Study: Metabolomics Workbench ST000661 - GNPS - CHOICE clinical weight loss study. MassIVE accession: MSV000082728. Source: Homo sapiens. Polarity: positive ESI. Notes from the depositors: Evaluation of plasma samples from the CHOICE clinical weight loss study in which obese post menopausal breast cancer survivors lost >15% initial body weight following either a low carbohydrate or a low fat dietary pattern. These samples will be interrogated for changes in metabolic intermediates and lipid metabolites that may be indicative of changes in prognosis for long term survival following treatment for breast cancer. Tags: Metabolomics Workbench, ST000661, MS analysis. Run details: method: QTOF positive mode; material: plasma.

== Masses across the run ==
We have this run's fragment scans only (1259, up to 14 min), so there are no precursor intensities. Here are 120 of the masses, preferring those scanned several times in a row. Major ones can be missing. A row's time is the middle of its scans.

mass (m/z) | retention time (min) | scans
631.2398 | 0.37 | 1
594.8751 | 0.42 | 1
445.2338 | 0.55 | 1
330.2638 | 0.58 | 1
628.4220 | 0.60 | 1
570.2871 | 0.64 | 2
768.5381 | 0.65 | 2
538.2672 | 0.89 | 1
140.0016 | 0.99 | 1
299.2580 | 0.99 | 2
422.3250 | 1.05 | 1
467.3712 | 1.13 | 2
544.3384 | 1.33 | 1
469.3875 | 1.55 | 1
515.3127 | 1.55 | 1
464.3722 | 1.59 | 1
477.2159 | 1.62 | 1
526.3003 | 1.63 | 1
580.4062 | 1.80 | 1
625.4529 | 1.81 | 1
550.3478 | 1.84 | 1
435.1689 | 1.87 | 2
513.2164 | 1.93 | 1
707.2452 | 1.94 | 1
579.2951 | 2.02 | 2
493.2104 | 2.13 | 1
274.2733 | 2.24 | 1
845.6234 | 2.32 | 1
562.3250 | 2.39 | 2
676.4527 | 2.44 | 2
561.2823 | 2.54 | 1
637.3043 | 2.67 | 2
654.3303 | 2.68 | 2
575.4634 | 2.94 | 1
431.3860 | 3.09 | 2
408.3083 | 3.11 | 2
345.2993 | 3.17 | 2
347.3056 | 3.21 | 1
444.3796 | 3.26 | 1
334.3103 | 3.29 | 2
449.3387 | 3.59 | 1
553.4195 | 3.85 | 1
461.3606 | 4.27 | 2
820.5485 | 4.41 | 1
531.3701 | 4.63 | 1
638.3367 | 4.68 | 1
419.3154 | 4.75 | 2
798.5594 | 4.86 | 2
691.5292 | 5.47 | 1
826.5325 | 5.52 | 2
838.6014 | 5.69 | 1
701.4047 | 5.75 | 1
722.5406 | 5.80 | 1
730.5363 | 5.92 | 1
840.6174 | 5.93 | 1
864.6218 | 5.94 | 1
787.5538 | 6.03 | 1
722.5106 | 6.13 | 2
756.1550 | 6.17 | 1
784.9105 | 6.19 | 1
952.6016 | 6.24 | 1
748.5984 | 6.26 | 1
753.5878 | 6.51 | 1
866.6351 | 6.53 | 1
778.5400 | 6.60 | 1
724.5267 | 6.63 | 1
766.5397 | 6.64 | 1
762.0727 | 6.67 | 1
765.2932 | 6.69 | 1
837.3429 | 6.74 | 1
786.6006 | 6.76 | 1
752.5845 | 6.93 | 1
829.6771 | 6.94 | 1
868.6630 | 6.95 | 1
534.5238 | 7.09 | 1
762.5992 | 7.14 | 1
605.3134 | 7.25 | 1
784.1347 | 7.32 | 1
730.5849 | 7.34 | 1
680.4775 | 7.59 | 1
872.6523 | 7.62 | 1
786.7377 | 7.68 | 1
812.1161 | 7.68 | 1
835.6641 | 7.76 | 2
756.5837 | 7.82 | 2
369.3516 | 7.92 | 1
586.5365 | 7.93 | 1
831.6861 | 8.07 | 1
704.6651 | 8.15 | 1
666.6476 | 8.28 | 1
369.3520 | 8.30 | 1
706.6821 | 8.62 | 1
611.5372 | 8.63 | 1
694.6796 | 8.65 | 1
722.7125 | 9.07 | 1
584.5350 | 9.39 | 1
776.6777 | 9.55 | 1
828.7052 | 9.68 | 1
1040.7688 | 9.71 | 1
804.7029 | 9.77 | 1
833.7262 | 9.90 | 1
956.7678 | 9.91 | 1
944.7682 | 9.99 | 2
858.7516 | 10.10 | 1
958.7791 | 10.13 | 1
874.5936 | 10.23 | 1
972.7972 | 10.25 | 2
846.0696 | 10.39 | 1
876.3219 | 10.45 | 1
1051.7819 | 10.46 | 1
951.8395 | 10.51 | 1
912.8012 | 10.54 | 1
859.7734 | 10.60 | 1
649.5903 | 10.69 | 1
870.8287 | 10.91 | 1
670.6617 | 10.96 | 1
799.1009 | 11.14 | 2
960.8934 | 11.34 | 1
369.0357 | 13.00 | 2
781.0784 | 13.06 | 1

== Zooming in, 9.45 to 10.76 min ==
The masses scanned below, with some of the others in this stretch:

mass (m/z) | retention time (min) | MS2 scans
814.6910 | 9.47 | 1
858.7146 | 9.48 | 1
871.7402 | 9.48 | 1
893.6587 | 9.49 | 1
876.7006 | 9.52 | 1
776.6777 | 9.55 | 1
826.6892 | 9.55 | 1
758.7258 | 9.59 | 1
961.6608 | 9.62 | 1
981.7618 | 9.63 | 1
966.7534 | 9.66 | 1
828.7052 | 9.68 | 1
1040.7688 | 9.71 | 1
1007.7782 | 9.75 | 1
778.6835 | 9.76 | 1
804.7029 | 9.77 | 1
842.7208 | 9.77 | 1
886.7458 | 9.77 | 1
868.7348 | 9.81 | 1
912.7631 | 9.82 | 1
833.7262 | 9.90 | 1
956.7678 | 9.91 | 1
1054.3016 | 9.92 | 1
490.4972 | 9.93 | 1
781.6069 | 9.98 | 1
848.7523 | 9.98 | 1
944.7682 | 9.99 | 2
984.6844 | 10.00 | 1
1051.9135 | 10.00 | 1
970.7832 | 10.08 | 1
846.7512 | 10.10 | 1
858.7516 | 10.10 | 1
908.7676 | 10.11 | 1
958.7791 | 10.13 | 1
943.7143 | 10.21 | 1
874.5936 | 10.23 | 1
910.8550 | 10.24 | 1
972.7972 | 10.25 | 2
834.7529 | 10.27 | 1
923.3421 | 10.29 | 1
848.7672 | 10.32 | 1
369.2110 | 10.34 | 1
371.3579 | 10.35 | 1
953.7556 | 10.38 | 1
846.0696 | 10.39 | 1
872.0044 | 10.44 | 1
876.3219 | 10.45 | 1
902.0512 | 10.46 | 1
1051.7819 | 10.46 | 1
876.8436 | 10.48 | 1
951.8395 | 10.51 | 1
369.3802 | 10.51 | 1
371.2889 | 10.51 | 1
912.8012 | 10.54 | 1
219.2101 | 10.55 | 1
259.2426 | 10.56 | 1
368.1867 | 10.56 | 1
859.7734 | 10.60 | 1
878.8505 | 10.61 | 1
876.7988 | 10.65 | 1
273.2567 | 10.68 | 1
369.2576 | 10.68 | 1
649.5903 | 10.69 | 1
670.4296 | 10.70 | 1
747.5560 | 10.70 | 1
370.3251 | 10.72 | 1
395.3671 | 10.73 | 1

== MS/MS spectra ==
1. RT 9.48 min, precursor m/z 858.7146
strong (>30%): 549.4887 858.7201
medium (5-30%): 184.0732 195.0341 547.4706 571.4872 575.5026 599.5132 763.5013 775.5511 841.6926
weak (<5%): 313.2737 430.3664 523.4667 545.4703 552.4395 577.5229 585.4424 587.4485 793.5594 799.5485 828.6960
Ion formula C53H96NO7+; adduct and structure open. Estimated probability 0.91. Likely class: Glycerolipids.
Annotated peaks: 313.2737 C19H37O3+ | 547.4706 C35H63O4+ | 549.4887 C35H65O4+ | 575.5026 C37H67O4+ | 585.4424 C36H59NO5+• | 841.6926 C53H93O7+ (loss of NH3) | 858.7201 C53H96NO7+ precursor

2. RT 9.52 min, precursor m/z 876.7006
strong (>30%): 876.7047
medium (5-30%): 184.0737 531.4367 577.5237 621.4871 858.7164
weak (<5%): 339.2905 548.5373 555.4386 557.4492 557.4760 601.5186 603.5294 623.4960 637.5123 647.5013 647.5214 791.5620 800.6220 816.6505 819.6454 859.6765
Precursor ion composition C56H94NO6+; no structure assigned.
Annotated peaks: 339.2905 C21H39O3+ | 555.4386 C36H59O4+ | 577.5237 C40H67NO+• | 601.5186 C39H69O4+ | 621.4871 C41H65O4+ | 647.5013 C43H67O4+ | 816.6505 C53H86NO5+ (loss of C3H8O) | 876.7047 C56H94NO6+ precursor

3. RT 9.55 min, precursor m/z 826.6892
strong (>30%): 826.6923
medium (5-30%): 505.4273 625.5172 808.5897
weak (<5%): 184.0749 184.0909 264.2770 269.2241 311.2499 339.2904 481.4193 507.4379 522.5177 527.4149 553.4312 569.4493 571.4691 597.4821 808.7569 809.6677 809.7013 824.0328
triacylglycerol; TG 49:6; C52H88O6; [M+NH4]+.
Annotated peaks: 339.2904 C21H39O3+ | 505.4273 C32H57O4+ | 522.5177 C38H66+• | 625.5172 C41H69O4+ | 809.6677 C52H89O6+ (loss of NH3) | 826.6923 C52H92NO6+ precursor

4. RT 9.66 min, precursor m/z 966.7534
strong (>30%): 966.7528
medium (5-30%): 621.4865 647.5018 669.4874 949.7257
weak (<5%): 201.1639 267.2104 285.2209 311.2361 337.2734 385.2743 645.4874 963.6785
triacylglycerol; TG 60:13; C63H96O6; [M+NH4]+.
Annotated peaks: 201.1639 C15H21+ | 267.2104 C20H27+ | 311.2361 C22H31O+ | 337.2734 C21H37O3+ | 621.4865 C41H65O4+ | 645.4874 C43H65O4+ | 647.5018 C43H67O4+ | 669.4874 C45H65O4+ | 949.7257 C63H97O6+ (loss of NH3) | 966.7528 C63H100NO6+ precursor

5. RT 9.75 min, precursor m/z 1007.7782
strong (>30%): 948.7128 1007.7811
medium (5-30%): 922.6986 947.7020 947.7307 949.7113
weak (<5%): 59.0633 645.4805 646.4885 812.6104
Best ion formula, uncertain: C65H103N2O6+. This ion alone may not settle the call. Estimated probability 0.72.
Annotated peaks: 645.4805 C45H61N2O+ | 922.6986 C60H92NO6+ (loss of C5H11N) | 947.7020 C62H93NO6+• | 947.7307 C62H95N2O5+ (loss of C3H8O) | 948.7128 C62H94NO6+ (loss of C3H9N) | 1007.7811 C65H103N2O6+ precursor

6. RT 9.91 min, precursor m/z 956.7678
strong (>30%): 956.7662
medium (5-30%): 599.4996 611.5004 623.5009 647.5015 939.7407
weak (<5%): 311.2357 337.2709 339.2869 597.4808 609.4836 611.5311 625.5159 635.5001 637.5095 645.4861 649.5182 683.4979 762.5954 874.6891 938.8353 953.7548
[M+NH4]+ of TG 59:11, C62H98O6 (rule-based lipid annotation).
Annotated peaks: 611.5311 C40H69NO3+• | 623.5009 C41H67O4+ | 637.5095 C41H67NO4+• | 645.4861 C43H65O4+ | 647.5015 C43H67O4+ | 649.5182 C43H69O4+ | 874.6891 C56H92NO6+ (loss of C6H10) | 939.7407 C62H99O6+ (loss of NH3) | 956.7662 C62H102NO6+ precursor

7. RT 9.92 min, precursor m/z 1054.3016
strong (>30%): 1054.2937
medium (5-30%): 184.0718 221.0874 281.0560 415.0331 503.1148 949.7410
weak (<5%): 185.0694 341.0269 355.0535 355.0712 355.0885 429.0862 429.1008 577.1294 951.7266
Likely siloxane background ion. This scan alone may not settle the call. Estimated probability 0.91.

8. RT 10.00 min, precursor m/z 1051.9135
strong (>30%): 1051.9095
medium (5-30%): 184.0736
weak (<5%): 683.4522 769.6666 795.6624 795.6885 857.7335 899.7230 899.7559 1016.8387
Best ion formula, uncertain: C63H124N2O7P+.
Annotated peaks: 184.0736 C5H15NO4P+ | 795.6624 C48H92O6P+ | 857.7335 C51H102O7P+ | 1051.9095 C63H124N2O7P+ precursor

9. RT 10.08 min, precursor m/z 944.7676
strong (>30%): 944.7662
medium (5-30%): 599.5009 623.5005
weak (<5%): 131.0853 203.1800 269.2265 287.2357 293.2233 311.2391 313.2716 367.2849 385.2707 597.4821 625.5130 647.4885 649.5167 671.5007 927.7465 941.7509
Best ion formula, uncertain: C59H103NNaO6+. This ion alone may not settle the call. Estimated probability 0.82.
Annotated peaks: 131.0853 C10H11+ | 203.1800 C15H23+ | 269.2265 C20H29+ | 287.2357 C18H32NaO+ | 311.2391 C22H31O+ | 367.2849 C22H39O4+ | 385.2707 C23H38NaO3+ | 599.5009 C37H68NaO4+ | 623.5005 C39H68NaO4+ | 671.5007 C43H68NaO4+ | 927.7465 C59H100NaO6+ (loss of NH3) | 944.7662 C59H103NNaO6+ precursor

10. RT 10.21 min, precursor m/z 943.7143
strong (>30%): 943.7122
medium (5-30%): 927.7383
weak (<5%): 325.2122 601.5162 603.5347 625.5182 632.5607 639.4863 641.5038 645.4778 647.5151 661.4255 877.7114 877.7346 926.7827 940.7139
Ion formula C59H100KO6+; adduct and structure open. This ion alone may not settle the call.

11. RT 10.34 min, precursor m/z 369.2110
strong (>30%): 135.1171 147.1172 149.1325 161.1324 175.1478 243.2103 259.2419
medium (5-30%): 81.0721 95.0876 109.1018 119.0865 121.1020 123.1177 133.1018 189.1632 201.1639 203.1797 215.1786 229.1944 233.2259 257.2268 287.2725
By mass alone: 161.1324 C12H17+, 149.1325 C11H17+, 147.1172 C11H15+, 135.1171 C10H15+, 133.1018 C10H13+, 123.1177 C9H15+, 121.1020 C9H13+, 119.0865 C9H11+, 109.1018 C8H13+.

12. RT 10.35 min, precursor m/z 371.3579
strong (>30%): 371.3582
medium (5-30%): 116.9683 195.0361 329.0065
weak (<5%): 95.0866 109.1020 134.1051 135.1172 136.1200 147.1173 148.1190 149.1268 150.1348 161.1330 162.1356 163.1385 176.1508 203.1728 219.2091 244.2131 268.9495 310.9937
By mass alone: 161.1330 C12H17+, 147.1173 C11H15+, 135.1172 C10H15+, 109.1020 C8H13+, 95.0866 C7H11+.

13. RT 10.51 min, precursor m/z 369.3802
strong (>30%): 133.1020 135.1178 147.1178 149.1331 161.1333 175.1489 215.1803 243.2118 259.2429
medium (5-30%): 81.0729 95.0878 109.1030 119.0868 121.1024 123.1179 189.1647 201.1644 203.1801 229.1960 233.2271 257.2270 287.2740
By mass alone: 161.1333 C12H17+, 149.1331 C11H17+, 147.1178 C11H15+, 135.1178 C10H15+, 133.1020 C10H13+, 123.1179 C9H15+.

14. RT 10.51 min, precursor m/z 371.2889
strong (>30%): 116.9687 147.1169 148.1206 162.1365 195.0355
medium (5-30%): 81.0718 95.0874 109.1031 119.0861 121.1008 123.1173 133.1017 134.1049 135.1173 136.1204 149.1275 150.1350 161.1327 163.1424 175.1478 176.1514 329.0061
By mass alone: 161.1327 C12H17+, 147.1169 C11H15+, 135.1173 C10H15+, 133.1017 C10H13+, 123.1173 C9H15+, 121.1008 C9H13+, 119.0861 C9H11+.

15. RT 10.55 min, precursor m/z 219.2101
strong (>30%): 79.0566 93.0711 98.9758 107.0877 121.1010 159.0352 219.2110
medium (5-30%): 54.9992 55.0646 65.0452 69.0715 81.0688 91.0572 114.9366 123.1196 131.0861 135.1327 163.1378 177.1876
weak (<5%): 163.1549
Best ion formula, uncertain: C16H27+. This scan alone may not settle the call. Much of the strong signal is not assigned to this ion.

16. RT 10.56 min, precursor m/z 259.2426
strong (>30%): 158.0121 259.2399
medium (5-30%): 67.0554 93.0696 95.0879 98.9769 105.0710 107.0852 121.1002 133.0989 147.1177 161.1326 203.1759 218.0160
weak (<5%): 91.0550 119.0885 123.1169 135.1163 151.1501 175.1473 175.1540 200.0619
By mass alone: 161.1326 C12H17+, 147.1177 C11H15+, 135.1163 C10H15+, 123.1169 C9H15+, 107.0852 C8H11+, 105.0710 C8H9+, 93.0696 C7H9+, 91.0550 C7H7+.

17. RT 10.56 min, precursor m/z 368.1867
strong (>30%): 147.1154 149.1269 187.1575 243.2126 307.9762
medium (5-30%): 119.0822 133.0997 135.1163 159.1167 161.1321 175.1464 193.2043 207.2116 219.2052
Best ion formula, uncertain: C22H26NO4+. This scan alone may not settle the call.

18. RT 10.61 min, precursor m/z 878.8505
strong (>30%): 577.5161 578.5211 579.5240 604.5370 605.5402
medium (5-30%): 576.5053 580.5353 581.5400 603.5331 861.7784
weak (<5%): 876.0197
Best ion formula, uncertain: C56H112NO5+. Much of the strong signal is not assigned to this ion.

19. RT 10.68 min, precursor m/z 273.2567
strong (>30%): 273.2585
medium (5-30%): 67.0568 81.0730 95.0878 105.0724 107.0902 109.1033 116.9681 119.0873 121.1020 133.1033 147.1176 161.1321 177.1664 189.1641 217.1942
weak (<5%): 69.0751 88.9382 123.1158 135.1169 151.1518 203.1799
Best ion formula, uncertain: C20H33+. This scan alone may not settle the call.

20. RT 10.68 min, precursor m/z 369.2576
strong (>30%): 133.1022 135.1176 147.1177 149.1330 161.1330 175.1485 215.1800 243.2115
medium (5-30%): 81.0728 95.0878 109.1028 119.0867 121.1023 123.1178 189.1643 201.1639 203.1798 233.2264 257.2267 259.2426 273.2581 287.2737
By mass alone: 161.1330 C12H17+, 149.1330 C11H17+, 147.1177 C11H15+, 135.1176 C10H15+, 133.1022 C10H13+, 123.1178 C9H15+, 121.1023 C9H13+.

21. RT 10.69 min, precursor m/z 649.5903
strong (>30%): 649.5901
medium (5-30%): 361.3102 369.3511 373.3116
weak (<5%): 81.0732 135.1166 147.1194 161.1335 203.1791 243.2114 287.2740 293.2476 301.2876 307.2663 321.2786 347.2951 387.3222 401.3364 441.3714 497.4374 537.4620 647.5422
Tentatively the lipid CE 18:2 (C45H76O2, [M+H]+). Estimated probability 0.55.
Annotated peaks: 135.1166 C10H15+ | 161.1335 C12H17+ | 203.1791 C15H23+ | 243.2114 C18H27+ | 287.2740 C21H35+ | 293.2476 C19H33O2+ | 321.2786 C21H37O2+ | 347.2951 C23H39O2+ | 361.3102 C24H41O2+ | 369.3511 C27H45+ | 373.3116 C25H41O2+ | 441.3714 C30H49O2+ | 497.4374 C34H57O2+ | 649.5901 C45H77O2+ precursor

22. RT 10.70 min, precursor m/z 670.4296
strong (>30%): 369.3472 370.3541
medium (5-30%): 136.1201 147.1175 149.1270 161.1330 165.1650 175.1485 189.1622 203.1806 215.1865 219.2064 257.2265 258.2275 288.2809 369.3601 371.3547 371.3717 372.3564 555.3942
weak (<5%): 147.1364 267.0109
By mass alone: 165.1650 C12H21+, 161.1330 C12H17+, 147.1175 C11H15+.

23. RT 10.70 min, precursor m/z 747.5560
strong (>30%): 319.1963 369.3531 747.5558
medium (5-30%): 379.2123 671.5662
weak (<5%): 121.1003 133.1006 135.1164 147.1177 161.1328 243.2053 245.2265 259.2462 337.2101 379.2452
By mass alone: 161.1328 C12H17+, 133.1006 C10H13+.

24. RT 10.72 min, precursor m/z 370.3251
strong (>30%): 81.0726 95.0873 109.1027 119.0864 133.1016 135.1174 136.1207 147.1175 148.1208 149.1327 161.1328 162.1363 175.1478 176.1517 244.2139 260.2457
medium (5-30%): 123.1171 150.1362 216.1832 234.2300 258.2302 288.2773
By mass alone: 161.1328 C12H17+, 149.1327 C11H17+, 147.1175 C11H15+, 135.1174 C10H15+, 133.1016 C10H13+, 123.1171 C9H15+, 119.0864 C9H11+.

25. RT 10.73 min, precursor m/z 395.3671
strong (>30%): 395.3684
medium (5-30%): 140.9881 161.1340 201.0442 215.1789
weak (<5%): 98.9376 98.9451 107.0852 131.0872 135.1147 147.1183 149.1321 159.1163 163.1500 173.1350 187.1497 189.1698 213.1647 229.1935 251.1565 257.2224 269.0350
By mass alone: 159.1163 C12H15+, 149.1321 C11H17+, 107.0852 C8H11+.

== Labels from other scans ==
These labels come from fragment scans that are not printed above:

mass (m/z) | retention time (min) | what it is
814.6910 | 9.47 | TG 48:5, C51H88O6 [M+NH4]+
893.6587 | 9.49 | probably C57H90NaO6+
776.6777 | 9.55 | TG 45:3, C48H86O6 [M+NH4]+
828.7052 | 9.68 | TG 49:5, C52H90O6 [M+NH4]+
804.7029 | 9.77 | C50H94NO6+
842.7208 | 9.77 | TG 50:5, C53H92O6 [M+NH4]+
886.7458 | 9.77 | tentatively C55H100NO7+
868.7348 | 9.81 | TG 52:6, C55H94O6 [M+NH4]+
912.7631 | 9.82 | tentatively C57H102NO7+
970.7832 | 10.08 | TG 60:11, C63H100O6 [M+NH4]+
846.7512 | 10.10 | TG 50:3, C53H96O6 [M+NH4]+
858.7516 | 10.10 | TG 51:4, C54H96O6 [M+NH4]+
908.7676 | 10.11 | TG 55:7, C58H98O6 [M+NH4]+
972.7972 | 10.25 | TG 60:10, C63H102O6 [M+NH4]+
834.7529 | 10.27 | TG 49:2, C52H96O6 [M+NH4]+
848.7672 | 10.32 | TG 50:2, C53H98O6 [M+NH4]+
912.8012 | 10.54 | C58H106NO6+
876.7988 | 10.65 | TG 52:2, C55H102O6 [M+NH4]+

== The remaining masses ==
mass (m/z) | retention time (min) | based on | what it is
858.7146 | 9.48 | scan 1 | C53H96NO7+
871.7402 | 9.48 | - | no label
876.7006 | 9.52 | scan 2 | C56H94NO6+
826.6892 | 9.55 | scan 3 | TG 49:6, C52H88O6 [M+NH4]+
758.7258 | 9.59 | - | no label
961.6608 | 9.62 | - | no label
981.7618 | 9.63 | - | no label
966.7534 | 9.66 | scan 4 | TG 60:13, C63H96O6 [M+NH4]+
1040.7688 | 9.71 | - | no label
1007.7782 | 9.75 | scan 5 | tentatively C65H103N2O6+
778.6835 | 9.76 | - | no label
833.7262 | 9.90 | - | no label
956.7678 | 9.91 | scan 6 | TG 59:11, C62H98O6 [M+NH4]+
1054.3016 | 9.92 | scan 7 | probably a siloxane background ion
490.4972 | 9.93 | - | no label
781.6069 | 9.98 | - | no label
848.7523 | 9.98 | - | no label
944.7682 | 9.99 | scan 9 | tentatively C59H103NNaO6+
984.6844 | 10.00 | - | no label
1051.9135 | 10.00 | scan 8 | tentatively C63H124N2O7P+
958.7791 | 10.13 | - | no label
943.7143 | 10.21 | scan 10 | probably C59H100KO6+
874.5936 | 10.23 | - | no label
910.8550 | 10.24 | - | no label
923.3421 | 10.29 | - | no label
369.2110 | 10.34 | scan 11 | no label
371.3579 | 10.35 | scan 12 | no label
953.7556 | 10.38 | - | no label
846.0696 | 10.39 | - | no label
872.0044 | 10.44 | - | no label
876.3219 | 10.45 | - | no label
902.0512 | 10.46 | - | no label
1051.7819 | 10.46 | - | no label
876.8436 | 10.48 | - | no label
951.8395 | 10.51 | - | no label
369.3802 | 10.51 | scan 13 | no label
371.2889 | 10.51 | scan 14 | no label
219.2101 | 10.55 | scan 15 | tentatively C16H27+ (the spectrum may be mixed)
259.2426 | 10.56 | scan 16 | no label
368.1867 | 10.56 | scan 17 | tentatively C22H26NO4+
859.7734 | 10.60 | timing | probably [M+H]+ of the molecule that gives 876.7988 (TG 52:2)
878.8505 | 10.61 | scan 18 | tentatively C56H112NO5+ (the spectrum may be mixed)
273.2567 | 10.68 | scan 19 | tentatively C20H33+
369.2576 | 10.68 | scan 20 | no label
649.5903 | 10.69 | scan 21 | tentatively CE 18:2, C45H76O2 [M+H]+
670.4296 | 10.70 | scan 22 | no label
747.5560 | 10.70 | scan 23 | no label
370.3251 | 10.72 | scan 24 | no label
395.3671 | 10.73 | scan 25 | no label

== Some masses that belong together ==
- At 10.65 min, 2 masses probably come from one molecule, TG 52:2 (C55H102O6): 876.7988 [M+NH4]+ and 859.7734 [M+H]+.